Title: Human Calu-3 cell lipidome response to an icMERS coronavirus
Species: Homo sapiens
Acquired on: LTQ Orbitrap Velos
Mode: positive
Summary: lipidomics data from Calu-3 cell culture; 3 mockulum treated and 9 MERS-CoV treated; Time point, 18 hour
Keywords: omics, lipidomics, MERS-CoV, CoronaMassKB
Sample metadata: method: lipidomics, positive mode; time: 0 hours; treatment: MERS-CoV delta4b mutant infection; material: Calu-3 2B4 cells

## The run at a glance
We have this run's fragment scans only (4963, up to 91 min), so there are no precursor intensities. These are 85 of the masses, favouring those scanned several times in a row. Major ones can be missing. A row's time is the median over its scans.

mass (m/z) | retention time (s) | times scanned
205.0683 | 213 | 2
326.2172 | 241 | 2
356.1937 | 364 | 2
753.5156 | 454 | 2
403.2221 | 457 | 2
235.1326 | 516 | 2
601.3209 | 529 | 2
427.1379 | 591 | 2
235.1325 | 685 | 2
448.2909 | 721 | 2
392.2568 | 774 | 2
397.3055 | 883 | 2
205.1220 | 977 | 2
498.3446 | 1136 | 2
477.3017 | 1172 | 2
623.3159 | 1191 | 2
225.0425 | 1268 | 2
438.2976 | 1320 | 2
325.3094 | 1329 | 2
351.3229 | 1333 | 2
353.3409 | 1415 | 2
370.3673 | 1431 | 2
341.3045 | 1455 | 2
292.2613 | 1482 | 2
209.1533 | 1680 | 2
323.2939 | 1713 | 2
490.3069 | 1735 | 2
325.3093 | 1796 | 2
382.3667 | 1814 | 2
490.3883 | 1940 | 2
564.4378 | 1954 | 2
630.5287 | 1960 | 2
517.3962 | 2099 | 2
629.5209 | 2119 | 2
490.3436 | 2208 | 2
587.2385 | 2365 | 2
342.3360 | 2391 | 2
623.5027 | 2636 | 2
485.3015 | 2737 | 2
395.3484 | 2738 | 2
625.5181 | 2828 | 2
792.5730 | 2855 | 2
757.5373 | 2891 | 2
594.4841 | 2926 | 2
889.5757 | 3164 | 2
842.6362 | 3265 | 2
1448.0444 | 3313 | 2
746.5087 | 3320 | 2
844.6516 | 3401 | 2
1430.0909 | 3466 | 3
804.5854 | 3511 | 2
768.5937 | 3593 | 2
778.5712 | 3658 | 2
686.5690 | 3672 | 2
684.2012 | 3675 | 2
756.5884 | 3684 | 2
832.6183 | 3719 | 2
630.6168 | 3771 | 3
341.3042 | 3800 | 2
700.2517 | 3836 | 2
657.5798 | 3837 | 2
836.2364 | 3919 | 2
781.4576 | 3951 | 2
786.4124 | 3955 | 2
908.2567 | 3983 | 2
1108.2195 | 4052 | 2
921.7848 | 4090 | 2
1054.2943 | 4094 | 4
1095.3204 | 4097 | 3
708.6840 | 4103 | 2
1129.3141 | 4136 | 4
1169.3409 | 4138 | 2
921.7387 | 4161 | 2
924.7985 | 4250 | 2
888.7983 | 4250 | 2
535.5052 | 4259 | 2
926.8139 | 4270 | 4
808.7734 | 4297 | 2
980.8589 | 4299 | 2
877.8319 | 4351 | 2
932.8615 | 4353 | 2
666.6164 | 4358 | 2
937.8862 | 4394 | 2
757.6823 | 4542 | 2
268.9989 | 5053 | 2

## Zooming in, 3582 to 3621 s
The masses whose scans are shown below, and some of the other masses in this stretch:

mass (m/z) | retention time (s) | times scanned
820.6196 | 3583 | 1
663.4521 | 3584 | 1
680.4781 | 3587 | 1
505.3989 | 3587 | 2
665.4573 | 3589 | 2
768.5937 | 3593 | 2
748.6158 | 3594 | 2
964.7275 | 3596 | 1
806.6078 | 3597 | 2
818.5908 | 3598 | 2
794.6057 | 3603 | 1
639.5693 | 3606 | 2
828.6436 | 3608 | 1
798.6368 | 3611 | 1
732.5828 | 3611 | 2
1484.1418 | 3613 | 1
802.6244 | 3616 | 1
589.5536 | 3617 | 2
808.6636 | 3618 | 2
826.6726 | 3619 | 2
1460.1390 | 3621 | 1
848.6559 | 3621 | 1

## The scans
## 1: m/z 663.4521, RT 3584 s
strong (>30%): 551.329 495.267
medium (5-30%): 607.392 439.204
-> [M+H]+ of C42H63O4P; probably Tris(2,4-di-tert-butylphenyl)phosphate, CC(C)(C)c1ccc(OP(=O)(Oc2ccc(C(C)(C)C)cc2C(C)(C)C)Oc2ccc(C(C)(C)C)cc2C(C)(C)C)c(C(C)(C)C)c1 or a near isomer. Likely class: Organic phosphoric acids and derivatives.
Annotated peaks:
439.204 = C26H32O4P+
495.267 = C30H40O4P+
551.329 = C34H48O4P+
607.392 = C38H56O4P+
Chance of each structure for C42H63O4P [M+H]+:
40% Tris(2,4-di-tert-butylphenyl)phosphate, CC(C)(C)c1ccc(OP(=O)(Oc2ccc(C(C)(C)C)cc2C(C)(C)C)Oc2ccc(C(C)(C)C)cc2C(C)(C)C)c(C(C)(C)C)c1
4% tris(3,5-ditert-butylphenyl) phosphate, CC(C)(C)c1cc(OP(=O)(Oc2cc(C(C)(C)C)cc(C(C)(C)C)c2)Oc2cc(C(C)(C)C)cc(C(C)(C)C)c2)cc(C(C)(C)C)c1
56% none of these

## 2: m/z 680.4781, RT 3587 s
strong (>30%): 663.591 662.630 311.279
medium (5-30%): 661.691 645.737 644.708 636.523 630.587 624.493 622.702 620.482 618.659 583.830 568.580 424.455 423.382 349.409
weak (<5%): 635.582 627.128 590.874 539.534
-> Best ion formula, uncertain: C42H67NO4P+. Another ion of the same compound would help confirm this.

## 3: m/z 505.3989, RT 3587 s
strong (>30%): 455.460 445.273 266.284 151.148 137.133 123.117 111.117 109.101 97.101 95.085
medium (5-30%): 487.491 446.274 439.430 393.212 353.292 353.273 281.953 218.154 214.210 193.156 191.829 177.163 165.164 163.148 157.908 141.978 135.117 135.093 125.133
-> Best ion formula, uncertain: C30H53N2O4+.
Annotated peaks:
95.085 = C7H11+
97.101 = C7H13+
109.101 = C8H13+
111.117 = C8H15+
123.117 = C9H15+
125.133 = C9H17+
135.093 = C8H11N2+
135.117 = C10H15+
137.133 = C10H17+
151.148 = C11H19+
163.148 = C12H19+
165.164 = C12H21+
177.163 = C13H21+
218.154 = C14H20NO+
266.284 = C18H36N+

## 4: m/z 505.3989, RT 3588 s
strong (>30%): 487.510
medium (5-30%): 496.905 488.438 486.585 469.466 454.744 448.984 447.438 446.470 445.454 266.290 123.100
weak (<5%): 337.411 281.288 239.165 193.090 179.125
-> Best ion formula, uncertain: C30H53N2O4+. This scan alone may not settle the call.

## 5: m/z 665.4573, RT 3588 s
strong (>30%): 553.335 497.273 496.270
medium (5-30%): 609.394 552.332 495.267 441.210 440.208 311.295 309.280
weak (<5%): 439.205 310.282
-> Best ion formula, uncertain: C42H64O4P+. The selected precursor is its M+2 isotope peak.

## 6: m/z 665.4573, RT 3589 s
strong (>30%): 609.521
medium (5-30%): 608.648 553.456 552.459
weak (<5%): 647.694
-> Best ion formula, uncertain: C42H64O4P+. The selected precursor is its M+2 isotope peak.

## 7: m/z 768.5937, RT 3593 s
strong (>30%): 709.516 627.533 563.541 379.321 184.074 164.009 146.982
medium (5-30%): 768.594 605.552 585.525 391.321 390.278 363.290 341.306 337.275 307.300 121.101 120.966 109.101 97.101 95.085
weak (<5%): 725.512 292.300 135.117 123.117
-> By mass alone: 121.101 C9H13+, 109.101 C8H13+, 97.101 C7H13+, 95.085 C7H11+.

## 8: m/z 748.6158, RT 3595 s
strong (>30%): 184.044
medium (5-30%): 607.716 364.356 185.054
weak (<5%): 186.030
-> The ion is C42H87NO7P+. Likely class: Glycerophospholipids. This scan alone may not settle the call.

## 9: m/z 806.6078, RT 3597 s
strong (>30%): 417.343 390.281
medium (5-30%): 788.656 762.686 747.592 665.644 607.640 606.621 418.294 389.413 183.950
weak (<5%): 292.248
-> Best ion formula, uncertain: C47H85NO7P+. Likely class: Glycerophospholipids. This scan alone may not settle the call.
Annotated peaks:
292.248 = C15H34NO4+
389.413 = C28H53+
390.281 = C27H36NO+
418.294 = C25H40NO4+
606.621 = C40H80NO2+
747.592 = C45H82NO5P+•

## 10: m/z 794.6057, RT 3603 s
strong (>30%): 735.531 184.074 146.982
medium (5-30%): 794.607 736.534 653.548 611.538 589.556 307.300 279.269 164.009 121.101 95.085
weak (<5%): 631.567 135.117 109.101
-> A weak lead: PC O-36:2, C44H86NO7P, [M+Na]+.
Annotated peaks:
95.085 = C7H11+
109.101 = C8H13+
121.101 = C9H13+
135.117 = C10H15+
146.982 = C2H5NaO4P+
164.009 = C2H8NNaO4P+
279.269 = C19H35O+
307.300 = C21H39O+
735.531 = C41H77NaO7P+
794.607 = C44H86NNaO7P+ precursor

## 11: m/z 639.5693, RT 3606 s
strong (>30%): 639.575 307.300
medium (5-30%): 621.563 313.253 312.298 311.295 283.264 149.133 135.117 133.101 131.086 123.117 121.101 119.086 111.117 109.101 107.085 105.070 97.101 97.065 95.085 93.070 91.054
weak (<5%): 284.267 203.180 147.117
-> Best ion formula, uncertain: C43H75O3+.
Annotated peaks:
91.054 = C7H7+
93.070 = C7H9+
95.085 = C7H11+
97.065 = C6H9O+
97.101 = C7H13+
105.070 = C8H9+
107.085 = C8H11+
109.101 = C8H13+
111.117 = C8H15+
119.086 = C9H11+
121.101 = C9H13+
123.117 = C9H15+
131.086 = C10H11+
133.101 = C10H13+
135.117 = C10H15+
147.117 = C11H15+
149.133 = C11H17+
203.180 = C15H23+
283.264 = C18H35O2+
307.300 = C21H39O+
311.295 = C20H39O2+
313.253 = C22H33O+
621.563 = C43H73O2+
639.575 = C43H75O3+ precursor

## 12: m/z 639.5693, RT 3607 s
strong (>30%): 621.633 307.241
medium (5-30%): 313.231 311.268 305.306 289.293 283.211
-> Best ion formula, uncertain: C43H75O3+. This scan alone may not settle the call.

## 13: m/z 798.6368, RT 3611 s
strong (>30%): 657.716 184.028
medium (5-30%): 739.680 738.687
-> Best ion formula, uncertain: C46H89NO7P+. This scan alone may not settle the call.
Annotated peaks:
184.028 = C8H9O3P+•

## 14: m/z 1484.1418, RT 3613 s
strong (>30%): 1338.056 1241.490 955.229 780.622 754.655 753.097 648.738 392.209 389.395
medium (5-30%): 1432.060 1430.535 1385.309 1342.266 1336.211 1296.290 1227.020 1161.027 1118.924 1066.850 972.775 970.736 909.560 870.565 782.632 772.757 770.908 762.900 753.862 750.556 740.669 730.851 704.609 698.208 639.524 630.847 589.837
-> Best ion formula, uncertain: C84H161N2O14P2+. Another ion of the same compound would help confirm this. Some main peaks are unassigned, so the spectrum may be mixed.

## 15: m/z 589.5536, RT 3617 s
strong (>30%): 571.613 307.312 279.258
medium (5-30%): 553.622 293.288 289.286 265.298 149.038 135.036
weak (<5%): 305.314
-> The ion is C39H73O3+. This scan alone may not settle the call. Some main peaks are unassigned, so the spectrum may be mixed.

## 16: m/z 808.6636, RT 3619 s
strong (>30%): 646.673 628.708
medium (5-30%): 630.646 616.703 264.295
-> The ion is C48H90NO8+. This scan alone may not settle the call. Some main peaks are unassigned, so the spectrum may be mixed.

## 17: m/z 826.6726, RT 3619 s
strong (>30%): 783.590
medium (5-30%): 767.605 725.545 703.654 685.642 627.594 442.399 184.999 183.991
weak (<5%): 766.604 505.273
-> Best ion formula, uncertain: C48H92NO9+. This scan alone may not settle the call. Some main peaks are unassigned, so the spectrum may be mixed.

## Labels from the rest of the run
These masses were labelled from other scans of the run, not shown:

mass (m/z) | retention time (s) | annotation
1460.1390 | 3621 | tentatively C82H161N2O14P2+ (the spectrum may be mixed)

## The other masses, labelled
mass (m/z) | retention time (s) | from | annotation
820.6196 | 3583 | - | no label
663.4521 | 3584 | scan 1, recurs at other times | likely Tris(2,4-di-tert-butylphenyl)phosphate or an isomer, C42H63O4P [M+H]+, usually a lab contaminant (perhaps background, or a peak's tail)
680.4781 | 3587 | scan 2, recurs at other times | tentatively C42H67NO4P+ (perhaps background, or a peak's tail)
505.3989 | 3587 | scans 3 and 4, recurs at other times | tentatively C30H53N2O4+ (perhaps background, or a peak's tail)
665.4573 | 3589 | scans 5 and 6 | perhaps an isotope peak of C42H64O4P+
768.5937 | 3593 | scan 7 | no label
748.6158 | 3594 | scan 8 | probably C42H87NO7P+
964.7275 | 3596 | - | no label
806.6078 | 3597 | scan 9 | tentatively C47H85NO7P+
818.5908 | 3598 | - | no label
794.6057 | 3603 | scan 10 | tentatively PC O-36:2, C44H86NO7P [M+Na]+
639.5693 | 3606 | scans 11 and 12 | tentatively C43H75O3+
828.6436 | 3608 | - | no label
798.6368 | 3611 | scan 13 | tentatively C46H89NO7P+
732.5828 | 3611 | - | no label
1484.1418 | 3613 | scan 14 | tentatively C84H161N2O14P2+ (the spectrum may be mixed)
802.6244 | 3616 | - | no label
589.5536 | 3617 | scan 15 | probably C39H73O3+ (the spectrum may be mixed)
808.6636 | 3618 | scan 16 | probably C48H90NO8+ (the spectrum may be mixed)
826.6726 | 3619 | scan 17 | tentatively C48H92NO9+ (the spectrum may be mixed)
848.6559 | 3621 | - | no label